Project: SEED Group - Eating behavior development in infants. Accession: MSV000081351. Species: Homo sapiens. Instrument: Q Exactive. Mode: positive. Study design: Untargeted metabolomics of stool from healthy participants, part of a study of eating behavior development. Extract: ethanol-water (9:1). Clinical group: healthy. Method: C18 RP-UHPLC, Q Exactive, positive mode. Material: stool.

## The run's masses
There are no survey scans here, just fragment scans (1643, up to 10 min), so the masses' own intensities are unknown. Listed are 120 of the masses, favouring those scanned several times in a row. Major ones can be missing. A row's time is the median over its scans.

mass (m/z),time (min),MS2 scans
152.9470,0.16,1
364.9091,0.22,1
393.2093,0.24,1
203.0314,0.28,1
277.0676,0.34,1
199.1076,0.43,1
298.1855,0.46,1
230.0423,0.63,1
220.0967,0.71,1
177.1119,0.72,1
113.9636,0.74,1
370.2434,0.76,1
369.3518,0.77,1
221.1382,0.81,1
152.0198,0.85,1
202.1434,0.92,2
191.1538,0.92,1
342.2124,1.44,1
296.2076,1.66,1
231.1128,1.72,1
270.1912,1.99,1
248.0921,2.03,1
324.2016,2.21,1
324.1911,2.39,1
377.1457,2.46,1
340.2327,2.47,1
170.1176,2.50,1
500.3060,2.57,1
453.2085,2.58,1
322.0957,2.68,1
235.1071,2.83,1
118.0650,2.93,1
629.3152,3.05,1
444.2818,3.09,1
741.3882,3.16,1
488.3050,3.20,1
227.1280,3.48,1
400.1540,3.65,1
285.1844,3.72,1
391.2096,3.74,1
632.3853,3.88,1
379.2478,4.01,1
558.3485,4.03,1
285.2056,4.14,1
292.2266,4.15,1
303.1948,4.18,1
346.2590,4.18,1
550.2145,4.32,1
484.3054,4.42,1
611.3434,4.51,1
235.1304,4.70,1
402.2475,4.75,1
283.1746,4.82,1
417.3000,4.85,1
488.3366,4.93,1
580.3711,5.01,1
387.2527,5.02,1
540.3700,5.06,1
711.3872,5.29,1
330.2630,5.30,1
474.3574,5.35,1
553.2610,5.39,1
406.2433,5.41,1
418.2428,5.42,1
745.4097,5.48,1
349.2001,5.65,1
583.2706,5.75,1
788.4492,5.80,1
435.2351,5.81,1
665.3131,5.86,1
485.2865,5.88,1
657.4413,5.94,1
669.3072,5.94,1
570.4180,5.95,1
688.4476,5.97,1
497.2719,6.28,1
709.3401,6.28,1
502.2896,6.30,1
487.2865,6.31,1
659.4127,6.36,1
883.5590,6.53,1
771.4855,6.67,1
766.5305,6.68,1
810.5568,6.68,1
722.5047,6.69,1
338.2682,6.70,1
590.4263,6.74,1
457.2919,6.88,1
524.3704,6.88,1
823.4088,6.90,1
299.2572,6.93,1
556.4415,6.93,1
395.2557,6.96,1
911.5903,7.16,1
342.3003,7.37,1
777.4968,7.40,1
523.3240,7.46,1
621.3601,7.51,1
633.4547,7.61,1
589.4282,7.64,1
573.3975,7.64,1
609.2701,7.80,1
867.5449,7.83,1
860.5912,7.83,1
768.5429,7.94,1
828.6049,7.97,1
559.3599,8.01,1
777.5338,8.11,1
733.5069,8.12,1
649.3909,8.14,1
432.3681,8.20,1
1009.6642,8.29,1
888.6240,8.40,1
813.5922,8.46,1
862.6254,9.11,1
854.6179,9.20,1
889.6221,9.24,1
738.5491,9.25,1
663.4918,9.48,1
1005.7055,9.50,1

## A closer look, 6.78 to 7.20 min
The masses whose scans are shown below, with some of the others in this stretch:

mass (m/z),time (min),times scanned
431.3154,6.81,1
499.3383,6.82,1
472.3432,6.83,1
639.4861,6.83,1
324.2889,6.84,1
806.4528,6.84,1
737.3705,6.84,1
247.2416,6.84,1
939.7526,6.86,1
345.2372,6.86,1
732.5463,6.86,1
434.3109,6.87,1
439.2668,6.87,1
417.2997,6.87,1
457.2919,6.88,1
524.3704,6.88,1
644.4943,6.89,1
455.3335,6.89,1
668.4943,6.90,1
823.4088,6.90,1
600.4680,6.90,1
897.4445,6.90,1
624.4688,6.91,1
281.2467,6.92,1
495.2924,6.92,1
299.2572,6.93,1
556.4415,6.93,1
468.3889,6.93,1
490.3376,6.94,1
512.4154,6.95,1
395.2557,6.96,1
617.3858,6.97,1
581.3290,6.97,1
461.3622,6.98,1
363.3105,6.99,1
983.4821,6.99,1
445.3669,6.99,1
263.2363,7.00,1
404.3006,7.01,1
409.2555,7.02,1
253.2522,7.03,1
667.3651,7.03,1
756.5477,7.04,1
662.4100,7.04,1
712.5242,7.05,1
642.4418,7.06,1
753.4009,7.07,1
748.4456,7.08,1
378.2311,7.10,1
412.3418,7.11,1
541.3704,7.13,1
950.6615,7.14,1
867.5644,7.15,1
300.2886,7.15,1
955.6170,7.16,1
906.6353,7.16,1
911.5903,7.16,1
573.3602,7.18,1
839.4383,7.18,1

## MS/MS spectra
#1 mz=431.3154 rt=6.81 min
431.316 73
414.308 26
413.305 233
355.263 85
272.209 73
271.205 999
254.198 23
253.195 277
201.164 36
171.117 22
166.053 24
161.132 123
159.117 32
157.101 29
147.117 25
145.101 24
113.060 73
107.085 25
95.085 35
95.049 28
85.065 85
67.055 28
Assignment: Ion formula C27H43O4+; adduct and structure open. Confidence 1.00. Likely class: Steroids and steroid derivatives.
Assigned peaks: 85.065 C5H9O+; 113.060 C6H9O2+; 161.132 C12H17+; 253.195 C19H25+; 271.205 C19H27O+; 355.263 C24H35O2+ (loss of C3H8O2); 413.305 C27H41O3+ (loss of H2O); 431.316 C27H43O4+ (precursor)

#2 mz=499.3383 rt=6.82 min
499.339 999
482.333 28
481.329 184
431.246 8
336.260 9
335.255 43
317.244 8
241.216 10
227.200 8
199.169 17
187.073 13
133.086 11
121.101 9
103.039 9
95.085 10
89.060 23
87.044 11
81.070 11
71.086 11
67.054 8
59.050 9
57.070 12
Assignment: C29H48NaO5+; most likely C29H48O5 as [M+Na]+. No structure assigned. Confidence 0.94. Likely class: Prenol lipids.
Assigned peaks: 57.070 C4H9+; 59.050 C3H7O+; 67.054 C5H7+; 71.086 C5H11+; 81.070 C6H9+; 87.044 C4H7O2+; 95.085 C7H11+; 103.039 C4H7O3+; 121.101 C9H13+; 187.073 C10H12NaO2+; 199.169 C12H23O2+; 227.200 C14H27O2+; 241.216 C15H29O2+; 317.244 C19H34NaO2+; 335.255 C19H36NaO3+; 481.329 C29H46NaO4+ (loss of H2O); 499.339 C29H48NaO5+ (precursor)
Candidates for C29H48O5 [M+Na]+, with the chance of each: CC1=C(C)C(=O)C(CCC(C)(O)CCCC(C)CCCC(C)CCCC(C)C(=O)O)=C(C)C1=O (21%); Cc1c(C)c2c(c(C)c1O)CCC(C)(CCCC(C)CCCC(C)(O)CCCC(C)C(=O)O)O2 (in silico) (9%); other (70%)

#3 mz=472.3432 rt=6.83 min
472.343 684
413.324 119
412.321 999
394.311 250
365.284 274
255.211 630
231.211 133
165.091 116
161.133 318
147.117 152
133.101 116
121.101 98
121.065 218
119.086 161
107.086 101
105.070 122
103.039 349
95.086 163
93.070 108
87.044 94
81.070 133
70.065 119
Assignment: Ion formula C29H46NO4+; adduct and structure open. Confidence 1.00.
Assigned peaks: 70.065 C4H8N+; 81.070 C6H9+; 87.044 C4H7O2+; 93.070 C7H9+; 95.086 C7H11+; 103.039 C4H7O3+; 105.070 C8H9+; 107.086 C8H11+; 119.086 C9H11+; 121.065 C8H9O+; 121.101 C9H13+; 147.117 C11H15+; 161.133 C12H17+; 165.091 C10H13O2+; 231.211 C17H27+; 255.211 C19H27+; 365.284 C26H37O+; 394.311 C27H40NO+ (loss of C2H6O3); 412.321 C27H42NO2+ (loss of C2H4O2); 472.343 C29H46NO4+ (precursor)

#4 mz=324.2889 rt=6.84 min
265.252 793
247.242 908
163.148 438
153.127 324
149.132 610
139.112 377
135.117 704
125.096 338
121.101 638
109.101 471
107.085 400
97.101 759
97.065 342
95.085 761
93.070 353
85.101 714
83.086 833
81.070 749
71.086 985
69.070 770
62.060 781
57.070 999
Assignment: Fragments are those of a N-acylethanolamine. Mass fits NAE 18:2, C20H37NO2, as [M+H]+. Double-bond position and branching are not determined.
Assigned peaks: 57.070 C4H9+; 62.060 C2H8NO+; 69.070 C5H9+; 71.086 C5H11+; 81.070 C6H9+; 83.086 C6H11+; 85.101 C6H13+; 93.070 C7H9+; 95.085 C7H11+; 97.065 C6H9O+; 97.101 C7H13+; 107.085 C8H11+; 109.101 C8H13+; 121.101 C9H13+; 125.096 C8H13O+; 135.117 C10H15+; 139.112 C9H15O+; 149.132 C11H17+; 153.127 C10H17O+; 163.148 C12H19+; 247.242 C18H31+ (loss of C2H7NO2); 265.252 C18H33O+ (loss of C2H5NO)

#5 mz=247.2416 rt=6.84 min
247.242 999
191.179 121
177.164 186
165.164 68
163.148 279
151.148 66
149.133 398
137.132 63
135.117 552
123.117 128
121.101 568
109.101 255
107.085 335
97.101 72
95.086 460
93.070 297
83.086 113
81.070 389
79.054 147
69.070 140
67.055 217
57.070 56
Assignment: Ion formula C18H31+; adduct and structure open. Confidence 1.00.
Assigned peaks: 57.070 C4H9+; 67.055 C5H7+; 69.070 C5H9+; 79.054 C6H7+; 81.070 C6H9+; 83.086 C6H11+; 93.070 C7H9+; 95.086 C7H11+; 97.101 C7H13+; 107.085 C8H11+; 109.101 C8H13+; 121.101 C9H13+; 123.117 C9H15+; 135.117 C10H15+; 137.132 C10H17+; 149.133 C11H17+ (loss of C7H14); 151.148 C11H19+ (loss of C7H12); 163.148 C12H19+ (loss of C6H12); 165.164 C12H21+ (loss of C6H10); 177.164 C13H21+ (loss of C5H10); 191.179 C14H23+ (loss of C4H8); 247.242 C18H31+ (precursor)

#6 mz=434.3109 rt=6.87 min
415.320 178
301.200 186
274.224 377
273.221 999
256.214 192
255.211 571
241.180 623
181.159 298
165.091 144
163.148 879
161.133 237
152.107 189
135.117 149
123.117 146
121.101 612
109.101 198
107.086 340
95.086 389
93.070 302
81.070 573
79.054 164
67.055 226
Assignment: C22H44NO7+; most likely C22H40O7 as [M+NH4]+. No structure assigned. Confidence 0.91.
Assigned peaks: 67.055 C5H7+; 79.054 C6H7+; 81.070 C6H9+; 93.070 C7H9+; 95.086 C7H11+; 107.086 C8H11+; 109.101 C8H13+; 121.101 C9H13+; 123.117 C9H15+; 135.117 C10H15+; 152.107 C9H14NO+; 161.133 C12H17+; 163.148 C12H19+; 165.091 C10H13O2+; 181.159 C12H21O+; 241.180 C14H25O3+; 255.211 C19H27+; 273.221 C19H29O+; 301.200 C16H29O5+

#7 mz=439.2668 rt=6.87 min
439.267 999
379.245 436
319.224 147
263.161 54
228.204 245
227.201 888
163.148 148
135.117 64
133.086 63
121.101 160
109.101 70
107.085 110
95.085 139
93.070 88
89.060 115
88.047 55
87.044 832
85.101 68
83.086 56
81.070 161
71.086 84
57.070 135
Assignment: Comes out with scan 6, and together they fit one molecule, C22H40O7, as [M+NH4]+ there and [M+Na]+ here. The ion is then C22H40NaO7+.
Assigned peaks: 57.070 C4H9+; 71.086 C5H11+; 81.070 C6H9+; 83.086 C6H11+; 85.101 C6H13+; 87.044 C4H7O2+; 89.060 C4H9O2+; 93.070 C7H9+; 95.085 C7H11+; 107.085 C8H11+; 109.101 C8H13+; 121.101 C9H13+; 135.117 C10H15+; 163.148 C12H19+; 227.201 C14H27O2+; 263.161 C14H24NaO3+; 319.224 C18H32NaO3+; 379.245 C20H36NaO5+ (loss of C2H4O2); 439.267 C22H40NaO7+ (precursor)

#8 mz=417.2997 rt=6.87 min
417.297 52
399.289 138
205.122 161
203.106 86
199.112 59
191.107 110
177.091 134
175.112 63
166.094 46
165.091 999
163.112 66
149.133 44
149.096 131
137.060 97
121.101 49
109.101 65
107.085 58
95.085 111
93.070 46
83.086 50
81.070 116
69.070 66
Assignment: Ion formula C26H41O4+; adduct and structure open. Confidence 1.00.
Assigned peaks: 69.070 C5H9+; 81.070 C6H9+; 83.086 C6H11+; 93.070 C7H9+; 95.085 C7H11+; 107.085 C8H11+; 109.101 C8H13+; 121.101 C9H13+; 137.060 C8H9O2+; 149.096 C10H13O+; 149.133 C11H17+; 163.112 C11H15O+; 165.091 C10H13O2+; 175.112 C12H15O+; 177.091 C11H13O2+; 191.107 C12H15O2+; 199.112 C14H15O+; 203.106 C13H15O2+; 205.122 C13H17O2+; 399.289 C26H39O3+ (loss of H2O); 417.297 C26H41O4+ (precursor)

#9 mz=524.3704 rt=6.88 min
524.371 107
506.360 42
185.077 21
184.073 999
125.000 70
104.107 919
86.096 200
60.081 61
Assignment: Fragments are those of a lysophosphatidylcholine. Mass fits LPC 18:0, C26H54NO7P, as [M+H]+. Branching and the place of the chain on the backbone are not determined.
Assigned peaks: 60.081 C3H10N+; 86.096 C5H12N+; 104.107 C5H14NO+; 125.000 C2H6O4P+; 184.073 C5H15NO4P+; 506.360 C26H53NO6P+ (loss of H2O); 524.371 C26H55NO7P+ (precursor)

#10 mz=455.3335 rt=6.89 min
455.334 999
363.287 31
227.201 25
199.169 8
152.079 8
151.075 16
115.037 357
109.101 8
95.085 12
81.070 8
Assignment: C24H48NaO6+; most likely C24H48O6 as [M+Na]+. No structure assigned. Confidence 0.98.
Assigned peaks: 115.037 C3H8NaO3+; 151.075 C9H11O2+; 227.201 C14H27O2+; 363.287 C21H40NaO3+ (loss of C3H8O3); 455.334 C24H48NaO6+ (precursor)

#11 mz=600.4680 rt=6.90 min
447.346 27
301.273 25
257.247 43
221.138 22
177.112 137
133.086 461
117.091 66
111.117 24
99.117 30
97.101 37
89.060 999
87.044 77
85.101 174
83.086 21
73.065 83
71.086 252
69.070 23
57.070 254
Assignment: C30H62O10, seen as [M+NH4]+. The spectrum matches Polidocanol, CCCCCCCCCCCCOCCOCCOCCOCCOCCOCCOCCOCCOCCO (MSI level 2). Chain, branch and double-bond positions are not determined.
Assigned peaks: 57.070 C4H9+; 69.070 C5H9+; 71.086 C5H11+; 73.065 C4H9O+; 83.086 C6H11+; 85.101 C6H13+; 87.044 C4H7O2+; 89.060 C4H9O2+; 97.101 C7H13+; 99.117 C7H15+; 111.117 C8H15+; 117.091 C6H13O2+; 177.112 C8H17O4+; 221.138 C10H21O5+; 257.247 C16H33O2+; 301.273 C18H37O3+

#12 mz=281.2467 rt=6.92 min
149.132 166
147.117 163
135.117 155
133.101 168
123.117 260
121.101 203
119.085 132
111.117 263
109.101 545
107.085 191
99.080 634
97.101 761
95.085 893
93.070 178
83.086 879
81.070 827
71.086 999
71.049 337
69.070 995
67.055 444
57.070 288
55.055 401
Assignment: Ion formula C18H33O2+; adduct and structure open. Confidence 1.00. Likely class: Fatty Acyls.
Assigned peaks: 55.055 C4H7+; 57.070 C4H9+; 67.055 C5H7+; 69.070 C5H9+; 71.049 C4H7O+; 71.086 C5H11+; 81.070 C6H9+; 83.086 C6H11+; 93.070 C7H9+; 95.085 C7H11+; 97.101 C7H13+; 99.080 C6H11O+; 107.085 C8H11+; 109.101 C8H13+; 111.117 C8H15+; 119.085 C9H11+; 121.101 C9H13+; 123.117 C9H15+; 135.117 C10H15+; 147.117 C11H15+; 149.132 C11H17+

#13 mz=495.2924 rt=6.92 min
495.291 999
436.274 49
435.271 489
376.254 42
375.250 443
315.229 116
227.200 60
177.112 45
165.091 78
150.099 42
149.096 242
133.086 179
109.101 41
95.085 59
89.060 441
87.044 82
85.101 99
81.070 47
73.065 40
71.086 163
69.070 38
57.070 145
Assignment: C25H44NaO8+; most likely C25H44O8 as [M+Na]+. No structure assigned. Confidence 0.96.
Assigned peaks: 57.070 C4H9+; 69.070 C5H9+; 71.086 C5H11+; 73.065 C4H9O+; 81.070 C6H9+; 85.101 C6H13+; 87.044 C4H7O2+; 89.060 C4H9O2+; 95.085 C7H11+; 109.101 C8H13+; 149.096 C10H13O+; 165.091 C10H13O2+; 177.112 C8H17O4+; 227.200 C14H27O2+; 315.229 C19H32NaO2+; 375.250 C21H36NaO4+; 435.271 C23H40NaO6+ (loss of C2H4O2); 495.291 C25H44NaO8+ (precursor)

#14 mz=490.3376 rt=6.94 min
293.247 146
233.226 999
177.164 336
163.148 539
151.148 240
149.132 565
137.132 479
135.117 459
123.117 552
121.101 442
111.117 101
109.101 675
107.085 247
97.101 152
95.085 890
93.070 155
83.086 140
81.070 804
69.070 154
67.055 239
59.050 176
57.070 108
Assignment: Comes out with scan 13, and together they fit one molecule, C25H44O8, as [M+Na]+ there and [M+NH4]+ here. So this ion is probably C25H48NO8+.
Assigned peaks: 57.070 C4H9+; 59.050 C3H7O+; 67.055 C5H7+; 69.070 C5H9+; 81.070 C6H9+; 83.086 C6H11+; 93.070 C7H9+; 95.085 C7H11+; 97.101 C7H13+; 107.085 C8H11+; 109.101 C8H13+; 111.117 C8H15+; 121.101 C9H13+; 123.117 C9H15+; 135.117 C10H15+; 137.132 C10H17+; 149.132 C11H17+; 151.148 C11H19+; 163.148 C12H19+; 177.164 C13H21+; 233.226 C17H29+; 293.247 C19H33O2+

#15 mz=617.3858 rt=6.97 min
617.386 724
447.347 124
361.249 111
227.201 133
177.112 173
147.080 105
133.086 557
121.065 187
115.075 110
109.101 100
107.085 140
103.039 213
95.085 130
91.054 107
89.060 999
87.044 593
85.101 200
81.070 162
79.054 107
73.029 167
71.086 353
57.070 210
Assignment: C30H58NaO11+; most likely C30H58O11 as [M+Na]+. No structure assigned. Confidence 0.90. Likely class: Fatty Acyls. This ion alone may not settle the call.
Assigned peaks: 57.070 C4H9+; 71.086 C5H11+; 73.029 C3H5O2+; 79.054 C6H7+; 81.070 C6H9+; 85.101 C6H13+; 87.044 C4H7O2+; 89.060 C4H9O2+; 91.054 C7H7+; 95.085 C7H11+; 103.039 C4H7O3+; 107.085 C8H11+; 109.101 C8H13+; 115.075 C6H11O2+; 121.065 C8H9O+; 147.080 C10H11O+; 177.112 C8H17O4+; 227.201 C14H27O2+; 447.347 C28H47O4+; 617.386 C30H58NaO11+ (precursor)

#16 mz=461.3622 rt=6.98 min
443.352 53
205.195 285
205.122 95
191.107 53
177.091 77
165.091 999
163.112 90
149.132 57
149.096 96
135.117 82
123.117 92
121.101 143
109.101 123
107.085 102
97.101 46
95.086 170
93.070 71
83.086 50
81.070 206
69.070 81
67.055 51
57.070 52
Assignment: Ion formula C29H49O4+; adduct and structure open. Confidence 1.00. Likely class: Prenol lipids.
Assigned peaks: 57.070 C4H9+; 67.055 C5H7+; 69.070 C5H9+; 81.070 C6H9+; 83.086 C6H11+; 93.070 C7H9+; 95.086 C7H11+; 97.101 C7H13+; 107.085 C8H11+; 109.101 C8H13+; 121.101 C9H13+; 123.117 C9H15+; 135.117 C10H15+; 149.096 C10H13O+; 149.132 C11H17+; 163.112 C11H15O+; 165.091 C10H13O2+; 177.091 C11H13O2+; 191.107 C12H15O2+; 205.122 C13H17O2+; 205.195 C15H25+; 443.352 C29H47O3+ (loss of H2O)

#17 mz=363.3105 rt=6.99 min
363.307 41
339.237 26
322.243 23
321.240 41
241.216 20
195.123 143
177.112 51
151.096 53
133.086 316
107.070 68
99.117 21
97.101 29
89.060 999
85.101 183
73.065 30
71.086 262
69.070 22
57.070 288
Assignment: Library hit: 3,6,9,12-Tetraoxatetracosan-1-ol; C20H42O5; [M+H]+; CCCCCCCCCCCCOCCOCCOCCOCCO. Chain, branch and double-bond positions are not determined.
Assigned peaks: 57.070 C4H9+; 69.070 C5H9+; 71.086 C5H11+; 73.065 C4H9O+; 85.101 C6H13+; 97.101 C7H13+; 99.117 C7H15+; 107.070 C4H11O3+; 151.096 C6H15O4+; 195.123 C8H19O5+; 363.307 C20H43O5+ (precursor)

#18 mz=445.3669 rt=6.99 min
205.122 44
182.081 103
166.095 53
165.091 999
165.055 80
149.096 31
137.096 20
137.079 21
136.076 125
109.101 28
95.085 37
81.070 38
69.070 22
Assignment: C29H49O3+; most likely C29H48O3 as [M+H]+. No structure assigned. Confidence 0.84.
Assigned peaks: 165.055 C9H9O3+; 165.091 C10H13O2+; 205.122 C13H17O2+

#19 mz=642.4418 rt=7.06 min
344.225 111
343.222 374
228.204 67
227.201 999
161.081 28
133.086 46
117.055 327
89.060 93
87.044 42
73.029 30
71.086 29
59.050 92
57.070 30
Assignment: C31H64NO12+; most likely C31H60O12 as [M+NH4]+. No structure assigned. Confidence 0.97. Likely class: Carboxylic acids and derivatives.
Assigned peaks: 59.050 C3H7O+; 87.044 C4H7O2+; 89.060 C4H9O2+; 117.055 C5H9O3+; 227.201 C14H27O2+
Candidates for C31H60O12 [M+NH4]+, with the chance of each: CCCCCCCCCCCC(=O)OCCOCCOCCOCCOCCOCCOCCOCCOCCC(=O)O (49%); CCCCCCCCCCCC(=O)OCCOCCOCCOCCOCCOCCOCCOCCOCC(=O)OC (25%); other (26%)

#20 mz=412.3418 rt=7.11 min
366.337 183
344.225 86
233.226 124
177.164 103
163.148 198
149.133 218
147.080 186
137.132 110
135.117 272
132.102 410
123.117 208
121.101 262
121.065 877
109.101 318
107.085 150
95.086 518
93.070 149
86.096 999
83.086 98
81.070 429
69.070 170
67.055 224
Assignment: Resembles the [M+H]+ spectrum of Leu-C16:0 (CCCCCCCCCCCCCCCC(=O)NC(CC(C)C)C(=O)O, m/z 370.3316); the precursor differs by +C2H2O. So [M+H]+ of C24H45NO4. Treat the relationship as a lead only.
Assigned peaks: 67.055 C5H7+; 69.070 C5H9+; 81.070 C6H9+; 83.086 C6H11+; 86.096 C5H12N+; 93.070 C7H9+; 95.086 C7H11+; 107.085 C8H11+; 109.101 C8H13+; 121.065 C8H9O+; 121.101 C9H13+; 123.117 C9H15+; 132.102 C6H14NO2+; 135.117 C10H15+; 137.132 C10H17+; 147.080 C10H11O+; 149.133 C11H17+; 163.148 C12H19+; 366.337 C23H44NO2+ (loss of CH2O2)

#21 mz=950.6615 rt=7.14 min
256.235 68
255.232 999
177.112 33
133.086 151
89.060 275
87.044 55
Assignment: Likely CCCCCCCCCCCCCC(=O)OCCOCCOCCOCCOCCOCCOCCOCCOCCOCCOCCOCCOCCOCCOCCOCCO or a close isomer (C46H92O18, [M+NH4]+). Confidence 0.75. Likely class: Fatty Acyls.
Assigned peaks: 87.044 C4H7O2+; 89.060 C4H9O2+; 255.232 C16H31O2+

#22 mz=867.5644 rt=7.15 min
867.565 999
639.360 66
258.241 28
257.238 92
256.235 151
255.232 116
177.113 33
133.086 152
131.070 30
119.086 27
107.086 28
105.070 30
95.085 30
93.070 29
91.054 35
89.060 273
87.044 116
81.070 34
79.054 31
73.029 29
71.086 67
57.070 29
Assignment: [M+Na]+ of C42H84O16; a weak lead is CCCCCCCCCCCCCC(=O)OCCOCCOCCOCCOCCOCCOCCOCCOCCOCCOCCOCCOCCOCCO or something close to it. This ion alone may not settle the call. Confidence 0.55.
Assigned peaks: 57.070 C4H9+; 71.086 C5H11+; 73.029 C3H5O2+; 79.054 C6H7+; 81.070 C6H9+; 87.044 C4H7O2+; 89.060 C4H9O2+; 91.054 C7H7+; 93.070 C7H9+; 95.085 C7H11+; 105.070 C8H9+; 107.086 C8H11+; 119.086 C9H11+; 131.070 C6H11O3+; 177.113 C8H17O4+; 255.232 C16H31O2+; 639.360 C28H56NaO14+; 867.565 C42H84NaO16+ (precursor)

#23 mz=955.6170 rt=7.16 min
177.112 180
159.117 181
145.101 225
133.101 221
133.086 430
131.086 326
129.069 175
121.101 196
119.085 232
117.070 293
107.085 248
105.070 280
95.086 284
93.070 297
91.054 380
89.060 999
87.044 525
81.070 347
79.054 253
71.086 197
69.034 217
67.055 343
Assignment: Elutes with scan 21, and together they fit one molecule, C46H92O18, as [M+NH4]+ there and [M+Na]+ here. [M+Na]+ of C46H92O18; a weak lead is CCCCCCCCCCCCCC(=O)OCCOCCOCCOCCOCCOCCOCCOCCOCCOCCOCCOCCOCCOCCOCCOCCO or something close to it. Confidence 0.70. Likely class: Fatty Acyls. This ion alone may not settle the call.
Assigned peaks: 67.055 C5H7+; 69.034 C4H5O+; 71.086 C5H11+; 79.054 C6H7+; 81.070 C6H9+; 87.044 C4H7O2+; 89.060 C4H9O2+; 91.054 C7H7+; 93.070 C7H9+; 95.086 C7H11+; 105.070 C8H9+; 107.085 C8H11+; 117.070 C9H9+; 119.085 C9H11+; 121.101 C9H13+; 129.069 C10H9+; 131.086 C10H11+; 145.101 C11H13+; 159.117 C12H15+; 177.112 C8H17O4+

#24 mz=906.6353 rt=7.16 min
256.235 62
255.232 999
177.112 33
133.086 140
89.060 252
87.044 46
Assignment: Likely CCCCCCCCCCCCCC(=O)OCCOCCOCCOCCOCCOCCOCCOCCOCCOCCOCCOCCOCCOCCOCCO or a close isomer (C44H88O17, [M+NH4]+). Confidence 0.77. Likely class: Fatty Acyls.
Assigned peaks: 87.044 C4H7O2+; 89.060 C4H9O2+; 255.232 C16H31O2+

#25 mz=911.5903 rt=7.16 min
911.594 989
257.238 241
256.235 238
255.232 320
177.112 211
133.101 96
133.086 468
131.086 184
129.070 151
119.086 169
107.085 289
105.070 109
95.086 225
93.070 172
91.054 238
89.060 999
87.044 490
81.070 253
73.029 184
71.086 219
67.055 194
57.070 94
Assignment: Appears at about the same time as scan 24, and together they fit one molecule, C44H88O17, as [M+NH4]+ there and [M+Na]+ here. Likely CCCCCCCCCCCCCC(=O)OCCOCCOCCOCCOCCOCCOCCOCCOCCOCCOCCOCCOCCOCCOCCO or a close isomer (C44H88O17, [M+Na]+). Confidence 0.73. Likely class: Fatty Acyls. This ion alone may not settle the call.
Assigned peaks: 57.070 C4H9+; 67.055 C5H7+; 71.086 C5H11+; 73.029 C3H5O2+; 81.070 C6H9+; 87.044 C4H7O2+; 89.060 C4H9O2+; 91.054 C7H7+; 93.070 C7H9+; 95.086 C7H11+; 105.070 C8H9+; 107.085 C8H11+; 119.086 C9H11+; 129.070 C10H9+; 131.086 C10H11+; 177.112 C8H17O4+; 255.232 C16H31O2+; 911.594 C44H88NaO17+ (precursor)

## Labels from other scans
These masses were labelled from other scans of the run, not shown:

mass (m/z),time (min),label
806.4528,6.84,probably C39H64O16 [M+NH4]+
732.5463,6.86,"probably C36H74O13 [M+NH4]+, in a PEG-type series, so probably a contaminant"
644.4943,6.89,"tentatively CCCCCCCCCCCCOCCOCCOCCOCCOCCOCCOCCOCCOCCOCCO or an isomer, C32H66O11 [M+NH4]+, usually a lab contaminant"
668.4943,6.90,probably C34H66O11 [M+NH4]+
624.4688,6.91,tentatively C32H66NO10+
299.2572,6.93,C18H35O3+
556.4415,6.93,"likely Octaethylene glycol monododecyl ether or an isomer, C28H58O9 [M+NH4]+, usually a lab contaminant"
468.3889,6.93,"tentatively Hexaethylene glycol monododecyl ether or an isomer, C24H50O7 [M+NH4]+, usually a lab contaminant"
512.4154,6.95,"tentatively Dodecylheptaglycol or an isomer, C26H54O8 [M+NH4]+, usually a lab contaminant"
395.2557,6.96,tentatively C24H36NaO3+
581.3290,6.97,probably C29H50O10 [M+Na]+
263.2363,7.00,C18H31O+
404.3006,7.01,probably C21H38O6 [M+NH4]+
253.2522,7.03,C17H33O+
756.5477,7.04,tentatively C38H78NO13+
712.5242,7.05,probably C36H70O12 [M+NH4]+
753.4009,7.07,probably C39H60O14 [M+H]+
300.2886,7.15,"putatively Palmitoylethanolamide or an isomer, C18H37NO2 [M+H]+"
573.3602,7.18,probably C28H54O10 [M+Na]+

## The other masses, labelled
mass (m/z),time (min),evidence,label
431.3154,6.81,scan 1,C27H43O4+
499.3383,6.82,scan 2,probably C29H48O5 [M+Na]+
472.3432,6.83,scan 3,C29H46NO4+
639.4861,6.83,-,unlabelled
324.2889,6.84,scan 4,"NAE 18:2, C20H37NO2 [M+H]+"
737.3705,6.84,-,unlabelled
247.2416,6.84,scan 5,C18H31+
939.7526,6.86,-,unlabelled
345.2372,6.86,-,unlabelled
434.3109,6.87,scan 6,probably C22H40O7 [M+NH4]+
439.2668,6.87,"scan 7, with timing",probably [M+Na]+ of the molecule that gives 434.3109 (C22H40O7)
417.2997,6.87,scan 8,C26H41O4+
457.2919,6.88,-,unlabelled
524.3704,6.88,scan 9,"LPC 18:0, C26H54NO7P [M+H]+"
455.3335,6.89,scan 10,probably C24H48O6 [M+Na]+
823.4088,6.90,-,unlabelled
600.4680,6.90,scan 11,"putatively Polidocanol or an isomer, C30H62O10 [M+NH4]+, usually a lab contaminant"
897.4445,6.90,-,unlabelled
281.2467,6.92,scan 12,C18H33O2+
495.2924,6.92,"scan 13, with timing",probably [M+Na]+ of the molecule that gives 490.3376 (C25H44O8)
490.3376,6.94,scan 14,probably C25H44O8 [M+NH4]+
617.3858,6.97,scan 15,probably C30H58O11 [M+Na]+
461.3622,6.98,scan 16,C29H49O4+
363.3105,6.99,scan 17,"putatively 3,6,9,12-Tetraoxatetracosan-1-ol or an isomer, C20H42O5 [M+H]+, usually a lab contaminant"
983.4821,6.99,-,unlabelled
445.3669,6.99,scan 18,probably C29H48O3 [M+H]+
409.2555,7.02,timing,probably [M+Na]+ of the molecule that gives 404.3006 (C21H38O6)
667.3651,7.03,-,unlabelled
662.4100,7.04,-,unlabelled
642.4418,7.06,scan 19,probably C31H60O12 [M+NH4]+
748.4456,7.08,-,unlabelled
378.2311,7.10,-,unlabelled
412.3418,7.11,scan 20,probably C24H45NO4 [M+H]+
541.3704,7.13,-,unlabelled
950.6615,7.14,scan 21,"likely CCCCCCCCCCCCCC(=O)OCCOCCOCCOCCOCCOCCOCCOCCOCCOCCOCCOCCOCCOCCOCCOCCO or an isomer, C46H92O18 [M+NH4]+, usually a lab contaminant"
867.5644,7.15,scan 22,"tentatively CCCCCCCCCCCCCC(=O)OCCOCCOCCOCCOCCOCCOCCOCCOCCOCCOCCOCCOCCOCCO or an isomer, C42H84O16 [M+Na]+, usually a lab contaminant"
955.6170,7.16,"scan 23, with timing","probably [M+Na]+ of the molecule that gives 950.6615 (C46H92O18), usually a lab contaminant"
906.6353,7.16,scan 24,"likely CCCCCCCCCCCCCC(=O)OCCOCCOCCOCCOCCOCCOCCOCCOCCOCCOCCOCCOCCOCCOCCO or an isomer, C44H88O17 [M+NH4]+, usually a lab contaminant"
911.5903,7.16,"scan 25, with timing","probably [M+Na]+ of the molecule that gives 906.6353 (C44H88O17), usually a lab contaminant"
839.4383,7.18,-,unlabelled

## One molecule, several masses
- At 6.87 min, 2 masses probably come from one molecule, C22H40O7: 434.3109 [M+NH4]+ and 439.2668 [M+Na]+.
- At 6.94 min, 2 masses probably come from one molecule, C25H44O8: 490.3376 [M+NH4]+ and 495.2924 [M+Na]+.
- At 7.01 min, 2 masses probably come from one molecule, C21H38O6: 404.3006 [M+NH4]+ and 409.2555 [M+Na]+.
- At 7.14 min, 2 masses probably come from one molecule, likely CCCCCCCCCCCCCC(=O)OCCOCCOCCOCCOCCOCCOCCOCCOCCOCCOCCOCCOCCOCCOCCOCCO or an isomer (C46H92O18), usually a lab contaminant: 950.6615 [M+NH4]+ and 955.6170 [M+Na]+.
- At 7.16 min, 2 masses probably come from one molecule, likely CCCCCCCCCCCCCC(=O)OCCOCCOCCOCCOCCOCCOCCOCCOCCOCCOCCOCCOCCOCCOCCO or an isomer (C44H88O17), usually a lab contaminant: 906.6353 [M+NH4]+ and 911.5903 [M+Na]+.